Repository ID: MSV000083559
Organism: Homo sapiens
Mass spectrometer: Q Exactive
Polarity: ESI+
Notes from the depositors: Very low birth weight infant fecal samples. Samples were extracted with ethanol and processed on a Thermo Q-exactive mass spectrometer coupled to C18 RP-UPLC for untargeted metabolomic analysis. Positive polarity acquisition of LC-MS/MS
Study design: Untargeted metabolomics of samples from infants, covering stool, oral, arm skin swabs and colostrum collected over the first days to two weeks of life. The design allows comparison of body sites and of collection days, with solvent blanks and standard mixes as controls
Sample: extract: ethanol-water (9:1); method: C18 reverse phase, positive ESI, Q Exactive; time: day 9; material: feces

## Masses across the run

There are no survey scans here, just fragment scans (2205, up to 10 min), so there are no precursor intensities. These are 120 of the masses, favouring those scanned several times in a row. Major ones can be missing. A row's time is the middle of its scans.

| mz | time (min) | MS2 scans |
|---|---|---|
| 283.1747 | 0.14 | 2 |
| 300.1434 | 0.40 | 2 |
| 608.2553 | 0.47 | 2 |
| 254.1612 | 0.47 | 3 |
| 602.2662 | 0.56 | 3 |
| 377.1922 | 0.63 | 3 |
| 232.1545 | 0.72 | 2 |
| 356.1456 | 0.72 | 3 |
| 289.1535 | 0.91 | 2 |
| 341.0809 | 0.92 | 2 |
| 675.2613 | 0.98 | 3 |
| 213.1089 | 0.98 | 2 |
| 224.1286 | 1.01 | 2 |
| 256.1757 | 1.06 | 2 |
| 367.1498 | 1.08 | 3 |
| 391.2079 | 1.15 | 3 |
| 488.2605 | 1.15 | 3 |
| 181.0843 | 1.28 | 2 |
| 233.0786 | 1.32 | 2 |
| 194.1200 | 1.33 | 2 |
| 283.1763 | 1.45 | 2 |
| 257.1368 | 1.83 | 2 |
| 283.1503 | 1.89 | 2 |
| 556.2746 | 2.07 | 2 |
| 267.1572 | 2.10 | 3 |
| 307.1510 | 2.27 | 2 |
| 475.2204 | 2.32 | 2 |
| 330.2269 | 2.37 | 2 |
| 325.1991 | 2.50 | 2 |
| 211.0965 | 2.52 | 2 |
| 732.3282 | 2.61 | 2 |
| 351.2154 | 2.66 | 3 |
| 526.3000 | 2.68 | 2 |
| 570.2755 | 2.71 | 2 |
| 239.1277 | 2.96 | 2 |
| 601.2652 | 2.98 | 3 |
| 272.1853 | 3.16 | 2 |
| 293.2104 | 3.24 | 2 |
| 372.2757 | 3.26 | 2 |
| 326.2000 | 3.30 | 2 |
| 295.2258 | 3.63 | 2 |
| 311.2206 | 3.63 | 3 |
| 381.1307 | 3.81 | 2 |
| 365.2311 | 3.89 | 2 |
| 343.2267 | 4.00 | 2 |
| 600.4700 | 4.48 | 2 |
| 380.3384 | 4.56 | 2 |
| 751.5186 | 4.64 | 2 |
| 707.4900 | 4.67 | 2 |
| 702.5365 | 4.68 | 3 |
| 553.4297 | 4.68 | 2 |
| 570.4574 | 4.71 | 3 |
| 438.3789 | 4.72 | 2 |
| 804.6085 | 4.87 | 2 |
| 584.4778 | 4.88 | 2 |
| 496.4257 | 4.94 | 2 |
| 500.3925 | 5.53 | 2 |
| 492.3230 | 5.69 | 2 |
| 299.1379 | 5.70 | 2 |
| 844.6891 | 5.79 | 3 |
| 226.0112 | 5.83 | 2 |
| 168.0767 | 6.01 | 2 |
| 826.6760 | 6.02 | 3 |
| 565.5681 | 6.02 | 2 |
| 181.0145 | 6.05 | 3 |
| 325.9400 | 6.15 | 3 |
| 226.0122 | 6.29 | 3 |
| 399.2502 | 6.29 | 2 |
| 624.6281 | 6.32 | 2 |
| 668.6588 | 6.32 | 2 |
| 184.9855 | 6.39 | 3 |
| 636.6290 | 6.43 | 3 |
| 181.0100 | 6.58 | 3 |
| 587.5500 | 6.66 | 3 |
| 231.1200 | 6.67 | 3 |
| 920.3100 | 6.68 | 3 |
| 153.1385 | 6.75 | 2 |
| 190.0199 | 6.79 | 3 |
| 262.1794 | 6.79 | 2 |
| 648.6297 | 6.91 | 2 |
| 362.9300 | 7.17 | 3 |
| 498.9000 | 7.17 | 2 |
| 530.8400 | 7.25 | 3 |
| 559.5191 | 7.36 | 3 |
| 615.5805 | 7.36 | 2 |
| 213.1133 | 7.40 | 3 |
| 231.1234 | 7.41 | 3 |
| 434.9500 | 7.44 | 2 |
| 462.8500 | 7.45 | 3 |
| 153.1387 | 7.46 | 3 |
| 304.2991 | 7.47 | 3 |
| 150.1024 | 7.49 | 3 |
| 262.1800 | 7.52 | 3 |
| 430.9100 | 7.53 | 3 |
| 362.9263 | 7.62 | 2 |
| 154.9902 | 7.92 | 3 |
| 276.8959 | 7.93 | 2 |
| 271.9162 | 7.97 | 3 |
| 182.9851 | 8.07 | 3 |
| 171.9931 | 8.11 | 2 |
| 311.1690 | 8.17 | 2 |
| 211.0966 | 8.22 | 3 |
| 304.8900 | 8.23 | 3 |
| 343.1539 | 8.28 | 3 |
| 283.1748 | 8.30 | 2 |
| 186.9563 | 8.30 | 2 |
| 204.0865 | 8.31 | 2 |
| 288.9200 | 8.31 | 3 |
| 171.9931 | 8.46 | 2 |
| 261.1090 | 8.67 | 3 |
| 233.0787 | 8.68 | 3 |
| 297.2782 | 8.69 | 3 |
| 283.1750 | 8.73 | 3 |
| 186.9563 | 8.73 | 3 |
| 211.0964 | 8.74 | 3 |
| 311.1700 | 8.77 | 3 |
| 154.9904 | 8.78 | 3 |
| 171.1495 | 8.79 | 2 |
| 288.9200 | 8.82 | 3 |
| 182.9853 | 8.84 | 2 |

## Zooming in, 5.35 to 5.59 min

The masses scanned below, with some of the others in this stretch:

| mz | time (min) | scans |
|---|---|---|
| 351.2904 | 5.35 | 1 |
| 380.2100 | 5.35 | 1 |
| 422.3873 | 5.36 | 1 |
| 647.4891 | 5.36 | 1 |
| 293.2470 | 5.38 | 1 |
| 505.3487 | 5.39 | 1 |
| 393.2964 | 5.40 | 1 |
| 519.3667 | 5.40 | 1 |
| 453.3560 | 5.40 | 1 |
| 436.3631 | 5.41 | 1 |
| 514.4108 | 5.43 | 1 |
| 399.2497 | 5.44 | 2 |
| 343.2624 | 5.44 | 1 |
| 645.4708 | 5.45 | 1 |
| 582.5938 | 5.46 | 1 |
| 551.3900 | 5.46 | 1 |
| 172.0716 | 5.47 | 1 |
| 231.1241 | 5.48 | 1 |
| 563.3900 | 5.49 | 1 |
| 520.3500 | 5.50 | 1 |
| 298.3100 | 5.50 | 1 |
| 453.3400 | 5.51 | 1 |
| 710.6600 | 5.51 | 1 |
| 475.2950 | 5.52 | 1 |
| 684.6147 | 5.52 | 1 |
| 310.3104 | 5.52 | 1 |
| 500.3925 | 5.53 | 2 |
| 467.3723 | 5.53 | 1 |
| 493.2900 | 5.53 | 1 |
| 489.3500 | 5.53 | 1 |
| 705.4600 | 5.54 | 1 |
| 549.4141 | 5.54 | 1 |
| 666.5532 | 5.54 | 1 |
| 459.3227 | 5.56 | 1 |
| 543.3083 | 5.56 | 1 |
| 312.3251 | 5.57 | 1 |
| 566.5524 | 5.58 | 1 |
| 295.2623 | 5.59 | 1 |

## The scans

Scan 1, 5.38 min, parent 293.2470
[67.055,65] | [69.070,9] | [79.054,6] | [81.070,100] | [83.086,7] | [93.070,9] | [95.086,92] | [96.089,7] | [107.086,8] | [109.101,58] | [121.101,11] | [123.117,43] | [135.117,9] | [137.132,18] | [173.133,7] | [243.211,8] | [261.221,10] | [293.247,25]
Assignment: A weak lead: FA 18:3 methyl ester, C19H32O2, [M+H]+.
Annotated peaks: m/z 293.247 precursor; m/z 261.221 C18H29O+; m/z 243.211 C18H27+; m/z 137.132 C10H17+; m/z 135.117 C10H15+; m/z 123.117 C9H15+; m/z 121.101 C9H13+; m/z 109.101 C8H13+; m/z 107.086 C8H11+; m/z 95.086 C7H11+; m/z 93.070 C7H9+; m/z 83.086 C6H11+; m/z 81.070 C6H9+; m/z 79.054 C6H7+; m/z 69.070 C5H9+; m/z 67.055 C5H7+

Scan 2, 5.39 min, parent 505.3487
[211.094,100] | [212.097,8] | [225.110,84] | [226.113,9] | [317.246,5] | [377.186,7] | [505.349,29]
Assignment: Tentative composition C28H50NaO6+. This ion alone may not settle the call.
Annotated peaks: m/z 505.349 precursor; m/z 225.110 C10H18NaO4+; m/z 211.094 C9H16NaO4+

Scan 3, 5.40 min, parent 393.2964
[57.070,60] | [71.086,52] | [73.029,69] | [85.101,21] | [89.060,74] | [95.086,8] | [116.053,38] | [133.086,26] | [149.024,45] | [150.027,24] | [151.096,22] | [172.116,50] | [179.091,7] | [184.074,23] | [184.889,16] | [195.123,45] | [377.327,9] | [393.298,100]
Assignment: Low-mass fragments fit 95.086 C7H11+, 89.060 C4H9O2+, 85.101 C6H13+, 73.029 C3H5O2+, 71.086 C5H11+, 57.070 C4H9+. Commonly read as 89.060 (polyethylene glycol unit), though other structures fit. Ranked ion formulas (unconfirmed): C19H41N2O6+, score 0.19. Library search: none.

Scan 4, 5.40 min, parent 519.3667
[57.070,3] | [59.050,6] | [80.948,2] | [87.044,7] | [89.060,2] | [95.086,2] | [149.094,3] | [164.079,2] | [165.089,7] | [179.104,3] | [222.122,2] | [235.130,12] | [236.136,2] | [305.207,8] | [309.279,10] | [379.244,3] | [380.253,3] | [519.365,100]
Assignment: Low-mass fragments fit 95.086 C7H11+, 89.060 C4H9O2+, 87.044 C4H7O2+, 59.050 C3H7O+, 57.070 C4H9+. Commonly read as 89.060 (polyethylene glycol unit), though other structures fit. No formula scored well. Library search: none.

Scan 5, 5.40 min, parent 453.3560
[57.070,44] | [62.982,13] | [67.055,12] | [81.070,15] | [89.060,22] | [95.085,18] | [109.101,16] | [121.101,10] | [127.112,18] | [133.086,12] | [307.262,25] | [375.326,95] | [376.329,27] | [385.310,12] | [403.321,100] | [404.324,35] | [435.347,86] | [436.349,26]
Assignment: Tentative composition C27H49O5+.
Annotated peaks: m/z 435.347 C27H47O4+; m/z 403.321 C26H43O3+; m/z 385.310 C26H41O2+; m/z 375.326 C25H43O2+; m/z 307.262 C20H35O2+; m/z 127.112 C8H15O+; m/z 121.101 C9H13+; m/z 109.101 C8H13+; m/z 95.085 C7H11+; m/z 81.070 C6H9+; m/z 67.055 C5H7+; m/z 57.070 C4H9+

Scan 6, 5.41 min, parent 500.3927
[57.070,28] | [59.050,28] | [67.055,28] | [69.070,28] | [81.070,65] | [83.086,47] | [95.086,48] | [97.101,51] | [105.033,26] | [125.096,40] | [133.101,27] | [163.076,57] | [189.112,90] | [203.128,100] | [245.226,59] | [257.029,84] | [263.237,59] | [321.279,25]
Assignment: Ion C28H54NO6+, likely [M+NH4]+ of C28H50O6; structure open.
Annotated peaks: m/z 321.279 C21H37O2+; m/z 263.237 C18H31O+; m/z 245.226 C18H29+; m/z 203.128 C10H19O4+; m/z 189.112 C9H17O4+; m/z 163.076 C10H11O2+; m/z 133.101 C10H13+; m/z 125.096 C8H13O+; m/z 105.033 C7H5O+; m/z 97.101 C7H13+; m/z 95.086 C7H11+; m/z 83.086 C6H11+; m/z 81.070 C6H9+; m/z 69.070 C5H9+; m/z 67.055 C5H7+; m/z 59.050 C3H7O+; m/z 57.070 C4H9+

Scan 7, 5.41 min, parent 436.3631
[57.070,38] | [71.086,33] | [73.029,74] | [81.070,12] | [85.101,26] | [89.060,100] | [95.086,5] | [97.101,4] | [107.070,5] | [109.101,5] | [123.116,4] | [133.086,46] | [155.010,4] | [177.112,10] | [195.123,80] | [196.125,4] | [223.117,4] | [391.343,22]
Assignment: Ion C23H50NO6+, likely [M+NH4]+ of C23H46O6; structure open. Class: Carboxylic acids and derivatives.
Annotated peaks: m/z 391.343 C22H47O5+; m/z 223.117 C9H19O6+; m/z 195.123 C8H19O5+; m/z 109.101 C8H13+; m/z 107.070 C4H11O3+; m/z 95.086 C7H11+; m/z 85.101 C6H13+; m/z 81.070 C6H9+; m/z 73.029 C3H5O2+; m/z 71.086 C5H11+; m/z 57.070 C4H9+
Candidates for C23H46O6 [M+NH4]+, with the chance of each: CCCCCCCCCCCCCCOCCOCCOCCOCCOC=O (in silico) (21%); not listed (79%)

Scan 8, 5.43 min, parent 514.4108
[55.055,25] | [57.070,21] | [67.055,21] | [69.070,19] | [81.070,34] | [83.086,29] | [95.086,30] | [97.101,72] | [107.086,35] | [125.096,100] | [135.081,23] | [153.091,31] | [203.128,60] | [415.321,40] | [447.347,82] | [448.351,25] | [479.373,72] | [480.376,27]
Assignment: Ion C29H56NO6+, likely [M+NH4]+ of C29H52O6; structure open. Class: Fatty Acyls.
Annotated peaks: m/z 479.373 C29H51O5+; m/z 447.347 C28H47O4+; m/z 415.321 C27H43O3+; m/z 203.128 C10H19O4+; m/z 153.091 C9H13O2+; m/z 135.081 C9H11O+; m/z 125.096 C8H13O+; m/z 107.086 C8H11+; m/z 97.101 C7H13+; m/z 95.086 C7H11+; m/z 83.086 C6H11+; m/z 81.070 C6H9+; m/z 69.070 C5H9+; m/z 67.055 C5H7+; m/z 57.070 C4H9+; m/z 55.055 C4H7+

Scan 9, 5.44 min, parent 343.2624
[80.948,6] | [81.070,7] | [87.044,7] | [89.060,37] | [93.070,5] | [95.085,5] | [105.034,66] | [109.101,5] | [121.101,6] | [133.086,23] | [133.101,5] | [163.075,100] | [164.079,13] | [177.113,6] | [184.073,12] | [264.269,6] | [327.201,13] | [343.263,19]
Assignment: Tentative composition C23H35O2+.
Annotated peaks: m/z 343.263 precursor; m/z 163.075 C10H11O2+; m/z 133.101 C10H13+; m/z 121.101 C9H13+; m/z 109.101 C8H13+; m/z 105.034 C7H5O+; m/z 95.085 C7H11+; m/z 93.070 C7H9+; m/z 87.044 C4H7O2+; m/z 81.070 C6H9+

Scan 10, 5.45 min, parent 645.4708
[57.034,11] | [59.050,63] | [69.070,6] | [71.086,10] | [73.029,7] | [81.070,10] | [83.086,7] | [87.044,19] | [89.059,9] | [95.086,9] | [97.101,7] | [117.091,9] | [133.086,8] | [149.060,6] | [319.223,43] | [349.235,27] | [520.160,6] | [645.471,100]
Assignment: Low-mass fragments fit 97.101 C7H13+, 95.086 C7H11+, 89.059 C4H9O2+, 87.044 C4H7O2+, 83.086 C6H11+, 81.070 C6H9+, 73.029 C3H5O2+, 71.086 C5H11+, 69.070 C5H9+, 59.050 C3H7O+, 57.034 C3H5O+. Commonly read as 89.059 (polyethylene glycol unit), though other structures fit. No formula scored well. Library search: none.

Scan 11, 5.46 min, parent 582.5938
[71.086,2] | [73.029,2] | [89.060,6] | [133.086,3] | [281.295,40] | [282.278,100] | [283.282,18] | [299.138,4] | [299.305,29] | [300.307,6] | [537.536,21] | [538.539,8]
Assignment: Tentative composition C36H76N3O2+.
Annotated peaks: m/z 537.536 C34H69N2O2+; m/z 299.305 C18H39N2O+; m/z 282.278 C18H36NO+; m/z 281.295 C18H37N2+
Candidates for C36H72N2O2 [M+NH4]+, with the chance of each: N-[2-(hexadecanoylamino)ethyl]octadecanamide, CCCCCCCCCCCCCCCCCC(=O)NCCNC(=O)CCCCCCCCCCCCCCC (16%); not listed (84%)

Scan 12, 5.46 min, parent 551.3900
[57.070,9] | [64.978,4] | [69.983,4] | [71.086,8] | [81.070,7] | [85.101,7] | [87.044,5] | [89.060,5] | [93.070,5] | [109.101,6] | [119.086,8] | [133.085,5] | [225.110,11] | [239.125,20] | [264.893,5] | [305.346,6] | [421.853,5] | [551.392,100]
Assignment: Low-mass fragments fit 119.086 C9H11+, 109.101 C8H13+, 93.070 C7H9+, 89.060 C4H9O2+, 87.044 C4H7O2+, 85.101 C6H13+, 81.070 C6H9+, 71.086 C5H11+, 57.070 C4H9+. Commonly read as 89.060 (polyethylene glycol unit), though other structures fit. No formula scored well. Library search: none.

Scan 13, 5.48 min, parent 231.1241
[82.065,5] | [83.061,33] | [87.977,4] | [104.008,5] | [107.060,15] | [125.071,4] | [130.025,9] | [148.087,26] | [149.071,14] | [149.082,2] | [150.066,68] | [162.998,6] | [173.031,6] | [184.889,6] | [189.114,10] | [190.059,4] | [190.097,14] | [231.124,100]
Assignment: Ion C12H15N4O+, likely [M+H]+ of C12H14N4O; structure open. This scan alone may not settle the call.
Annotated peaks: m/z 231.124 precursor; m/z 190.097 C10H12N3O+; m/z 189.114 C10H13N4+; m/z 150.066 C7H8N3O+; m/z 149.071 C8H9N2O+; m/z 148.087 C8H10N3+; m/z 125.071 C6H9N2O+; m/z 107.060 C6H7N2+; m/z 83.061 C4H7N2+; m/z 82.065 C5H8N+

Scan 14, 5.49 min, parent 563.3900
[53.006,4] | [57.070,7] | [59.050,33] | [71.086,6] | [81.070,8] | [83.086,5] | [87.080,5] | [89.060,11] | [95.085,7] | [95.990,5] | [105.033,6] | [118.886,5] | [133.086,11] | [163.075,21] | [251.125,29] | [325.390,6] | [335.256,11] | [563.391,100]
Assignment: Low-mass fragments fit 95.085 C7H11+, 89.060 C4H9O2+, 83.086 C6H11+, 81.070 C6H9+, 71.086 C5H11+, 59.050 C3H7O+, 57.070 C4H9+. Commonly read as 89.060 (polyethylene glycol unit), though other structures fit. Ranked ion formulas (unconfirmed): C28H55N2O9+, score 0.21. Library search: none.

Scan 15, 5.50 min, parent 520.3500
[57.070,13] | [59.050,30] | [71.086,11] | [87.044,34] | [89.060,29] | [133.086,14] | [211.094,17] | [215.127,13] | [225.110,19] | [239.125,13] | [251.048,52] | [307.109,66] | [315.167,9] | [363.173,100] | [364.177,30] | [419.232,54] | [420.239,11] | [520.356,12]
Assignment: Low-mass fragments fit 89.060 C4H9O2+, 87.044 C4H7O2+, 71.086 C5H11+, 59.050 C3H7O+, 57.070 C4H9+. Commonly read as 89.060 (polyethylene glycol unit), though other structures fit. No formula scored well. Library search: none.

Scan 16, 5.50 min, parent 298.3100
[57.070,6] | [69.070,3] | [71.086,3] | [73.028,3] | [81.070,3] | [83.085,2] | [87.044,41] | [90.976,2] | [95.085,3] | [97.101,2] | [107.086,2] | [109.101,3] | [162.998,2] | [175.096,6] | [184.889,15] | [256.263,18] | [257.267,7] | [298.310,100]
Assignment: Tentative composition C19H40NO+.

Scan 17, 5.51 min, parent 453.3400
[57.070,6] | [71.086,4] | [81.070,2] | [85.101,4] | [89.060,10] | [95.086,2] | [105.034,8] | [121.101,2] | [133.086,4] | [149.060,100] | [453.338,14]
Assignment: Tentative composition C27H49O3S+.
Annotated peaks: m/z 453.338 precursor; m/z 149.060 C9H9O2+; m/z 105.034 C7H5O+; m/z 85.101 C6H13+; m/z 71.086 C5H11+; m/z 57.070 C4H9+

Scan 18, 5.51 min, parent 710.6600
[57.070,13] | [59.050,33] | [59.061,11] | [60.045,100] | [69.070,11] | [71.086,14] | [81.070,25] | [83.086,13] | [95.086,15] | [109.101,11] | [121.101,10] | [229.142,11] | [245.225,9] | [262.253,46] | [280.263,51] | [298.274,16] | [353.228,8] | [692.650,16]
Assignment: Precursor loses H2O to 692.650. Low-mass fragments fit 121.101 C9H13+, 109.101 C8H13+, 95.086 C7H11+, 83.086 C6H11+, 81.070 C6H9+, 71.086 C5H11+, 69.070 C5H9+, 60.045 C2H6NO+, 59.061 C2H7N2+, 59.050 C3H7O+, 57.070 C4H9+. No formula scored well. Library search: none.

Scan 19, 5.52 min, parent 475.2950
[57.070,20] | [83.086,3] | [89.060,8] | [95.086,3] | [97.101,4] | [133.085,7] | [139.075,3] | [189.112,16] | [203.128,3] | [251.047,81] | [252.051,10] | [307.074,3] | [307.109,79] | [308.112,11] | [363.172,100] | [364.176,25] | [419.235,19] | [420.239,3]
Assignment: Ion C28H44O4P+, likely [M+H]+ of C28H43O4P; structure open. Class: Organic phosphoric acids and derivatives.
Annotated peaks: m/z 419.235 C24H36O4P+; m/z 363.172 C20H28O4P+; m/z 307.109 C16H20O4P+; m/z 251.047 C12H12O4P+; m/z 57.070 C4H9+

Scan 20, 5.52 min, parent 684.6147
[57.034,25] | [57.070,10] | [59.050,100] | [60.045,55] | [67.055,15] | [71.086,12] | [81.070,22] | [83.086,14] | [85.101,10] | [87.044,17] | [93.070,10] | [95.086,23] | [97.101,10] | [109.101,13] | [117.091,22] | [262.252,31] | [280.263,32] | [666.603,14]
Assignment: Tentative composition C41H82NO6+.
Annotated peaks: m/z 666.603 C41H80NO5+; m/z 280.263 C18H34NO+; m/z 262.252 C18H32N+; m/z 117.091 C6H13O2+; m/z 109.101 C8H13+; m/z 97.101 C7H13+; m/z 95.086 C7H11+; m/z 93.070 C7H9+; m/z 87.044 C4H7O2+; m/z 85.101 C6H13+; m/z 83.086 C6H11+; m/z 81.070 C6H9+; m/z 71.086 C5H11+; m/z 67.055 C5H7+; m/z 60.045 C2H6NO+; m/z 59.050 C3H7O+; m/z 57.070 C4H9+; m/z 57.034 C3H5O+

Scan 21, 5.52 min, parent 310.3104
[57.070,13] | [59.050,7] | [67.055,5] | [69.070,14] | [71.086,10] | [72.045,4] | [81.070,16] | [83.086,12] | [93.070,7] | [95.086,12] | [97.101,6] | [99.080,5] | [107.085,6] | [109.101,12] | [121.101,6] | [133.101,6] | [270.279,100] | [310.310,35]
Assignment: Ion C20H40NO+, likely [M+H]+ of C20H39NO; structure open.
Annotated peaks: m/z 310.310 precursor; m/z 270.279 C17H36NO+; m/z 133.101 C10H13+; m/z 121.101 C9H13+; m/z 109.101 C8H13+; m/z 107.085 C8H11+; m/z 99.080 C6H11O+; m/z 97.101 C7H13+; m/z 95.086 C7H11+; m/z 93.070 C7H9+; m/z 83.086 C6H11+; m/z 81.070 C6H9+; m/z 72.045 C3H6NO+; m/z 71.086 C5H11+; m/z 69.070 C5H9+; m/z 67.055 C5H7+; m/z 59.050 C3H7O+; m/z 57.070 C4H9+

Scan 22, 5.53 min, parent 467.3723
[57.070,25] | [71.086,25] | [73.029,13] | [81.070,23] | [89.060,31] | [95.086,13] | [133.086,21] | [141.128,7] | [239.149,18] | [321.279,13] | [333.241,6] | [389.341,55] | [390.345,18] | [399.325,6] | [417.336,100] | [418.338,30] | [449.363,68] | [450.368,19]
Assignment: Tentative composition C28H51O5+.
Annotated peaks: m/z 449.363 C28H49O4+; m/z 417.336 C27H45O3+; m/z 399.325 C27H43O2+; m/z 389.341 C26H45O2+; m/z 321.279 C21H37O2+; m/z 141.128 C9H17O+; m/z 95.086 C7H11+; m/z 81.070 C6H9+; m/z 73.029 C3H5O2+; m/z 71.086 C5H11+; m/z 57.070 C4H9+

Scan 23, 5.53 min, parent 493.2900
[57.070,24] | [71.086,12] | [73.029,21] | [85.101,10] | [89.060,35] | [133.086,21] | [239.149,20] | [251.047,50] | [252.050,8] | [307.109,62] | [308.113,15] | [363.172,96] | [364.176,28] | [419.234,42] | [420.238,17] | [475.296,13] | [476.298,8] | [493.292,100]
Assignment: Low-mass fragments fit 89.060 C4H9O2+, 85.101 C6H13+, 73.029 C3H5O2+, 71.086 C5H11+, 57.070 C4H9+. Commonly read as 89.060 (polyethylene glycol unit), though other structures fit. No formula scored well. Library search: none.

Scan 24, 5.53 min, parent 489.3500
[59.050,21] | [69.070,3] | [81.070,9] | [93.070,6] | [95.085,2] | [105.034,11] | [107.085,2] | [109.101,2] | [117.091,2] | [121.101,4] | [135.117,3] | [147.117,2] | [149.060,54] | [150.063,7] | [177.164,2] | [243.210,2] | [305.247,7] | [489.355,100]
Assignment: Low-mass fragments fit 135.117 C10H15+, 121.101 C9H13+, 93.070 C7H9+, 81.070 C6H9+, 69.070 C5H9+, 59.050 C3H7O+. No formula scored well. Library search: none.

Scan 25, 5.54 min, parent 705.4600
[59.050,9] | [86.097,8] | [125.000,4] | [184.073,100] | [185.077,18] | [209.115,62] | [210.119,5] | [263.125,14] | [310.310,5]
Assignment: Low-mass fragments fit 86.097 C5H12N+, 59.050 C3H7O+. No formula scored well. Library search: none.

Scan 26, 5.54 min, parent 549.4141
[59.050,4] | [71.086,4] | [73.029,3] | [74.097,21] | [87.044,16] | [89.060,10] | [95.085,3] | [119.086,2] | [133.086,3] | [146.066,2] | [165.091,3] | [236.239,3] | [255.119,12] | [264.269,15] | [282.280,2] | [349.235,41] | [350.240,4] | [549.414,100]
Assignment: Low-mass fragments fit 119.086 C9H11+, 95.085 C7H11+, 89.060 C4H9O2+, 87.044 C4H7O2+, 74.097 C4H12N+, 73.029 C3H5O2+, 71.086 C5H11+, 59.050 C3H7O+. Commonly read as 89.060 (polyethylene glycol unit), though other structures fit. No formula scored well. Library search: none.

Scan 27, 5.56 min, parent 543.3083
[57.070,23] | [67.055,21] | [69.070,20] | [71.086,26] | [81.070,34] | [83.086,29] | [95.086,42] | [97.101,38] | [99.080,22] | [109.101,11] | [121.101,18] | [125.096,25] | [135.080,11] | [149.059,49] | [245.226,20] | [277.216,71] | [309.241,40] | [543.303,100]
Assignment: Low-mass fragments fit 121.101 C9H13+, 109.101 C8H13+, 97.101 C7H13+, 95.086 C7H11+, 83.086 C6H11+, 81.070 C6H9+, 71.086 C5H11+, 69.070 C5H9+, 67.055 C5H7+, 57.070 C4H9+. Ranked ion formulas (unconfirmed): C28H48O8P+, score 0.24; C27H47N2O7S+, score 0.17. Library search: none.

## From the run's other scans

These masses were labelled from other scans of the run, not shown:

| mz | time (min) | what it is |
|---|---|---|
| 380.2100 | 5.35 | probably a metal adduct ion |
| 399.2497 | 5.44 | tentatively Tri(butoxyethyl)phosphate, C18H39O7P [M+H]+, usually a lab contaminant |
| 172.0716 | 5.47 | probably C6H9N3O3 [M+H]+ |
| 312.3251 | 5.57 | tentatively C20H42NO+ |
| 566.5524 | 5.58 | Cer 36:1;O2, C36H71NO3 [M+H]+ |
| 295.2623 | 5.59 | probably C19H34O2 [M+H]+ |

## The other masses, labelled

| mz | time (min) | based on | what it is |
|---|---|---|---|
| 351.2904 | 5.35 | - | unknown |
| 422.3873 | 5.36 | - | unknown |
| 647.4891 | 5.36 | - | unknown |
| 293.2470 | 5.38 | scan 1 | tentatively FA 18:3 methyl ester, C19H32O2 [M+H]+ |
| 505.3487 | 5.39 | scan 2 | tentatively C28H50NaO6+ |
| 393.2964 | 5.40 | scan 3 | unknown |
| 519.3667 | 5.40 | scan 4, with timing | probably [M+Na]+ of the molecule that gives 514.4108 (C29H52O6) |
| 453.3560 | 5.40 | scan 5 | tentatively C27H49O5+ |
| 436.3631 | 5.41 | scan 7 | probably C23H46O6 [M+NH4]+ |
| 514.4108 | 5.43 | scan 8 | probably C29H52O6 [M+NH4]+ |
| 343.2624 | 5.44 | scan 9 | tentatively C23H35O2+ |
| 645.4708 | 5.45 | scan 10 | unknown |
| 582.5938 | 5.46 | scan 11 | tentatively C36H76N3O2+ |
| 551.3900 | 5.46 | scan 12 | unknown |
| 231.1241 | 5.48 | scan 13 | probably C12H14N4O [M+H]+ |
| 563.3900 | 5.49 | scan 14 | unknown |
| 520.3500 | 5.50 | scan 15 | unknown |
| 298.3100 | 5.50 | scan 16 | tentatively C19H40NO+ |
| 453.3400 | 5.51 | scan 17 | tentatively C27H49O3S+ |
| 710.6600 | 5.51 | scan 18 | unknown |
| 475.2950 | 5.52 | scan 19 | probably C28H43O4P [M+H]+ |
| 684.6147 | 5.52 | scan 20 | tentatively C41H82NO6+ |
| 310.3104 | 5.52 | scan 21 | probably C20H39NO [M+H]+ |
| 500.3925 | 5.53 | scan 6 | probably C28H50O6 [M+NH4]+ |
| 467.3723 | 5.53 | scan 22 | tentatively C28H51O5+ |
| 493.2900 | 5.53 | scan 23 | unknown |
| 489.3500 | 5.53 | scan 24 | unknown |
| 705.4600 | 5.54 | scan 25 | unknown |
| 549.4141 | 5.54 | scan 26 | unknown |
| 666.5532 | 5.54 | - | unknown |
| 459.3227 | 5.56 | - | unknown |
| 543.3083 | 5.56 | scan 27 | unknown |

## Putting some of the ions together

- At 5.43 min, 2 masses probably come from one molecule, C29H52O6: 514.4108 [M+NH4]+ and 519.3667 [M+Na]+.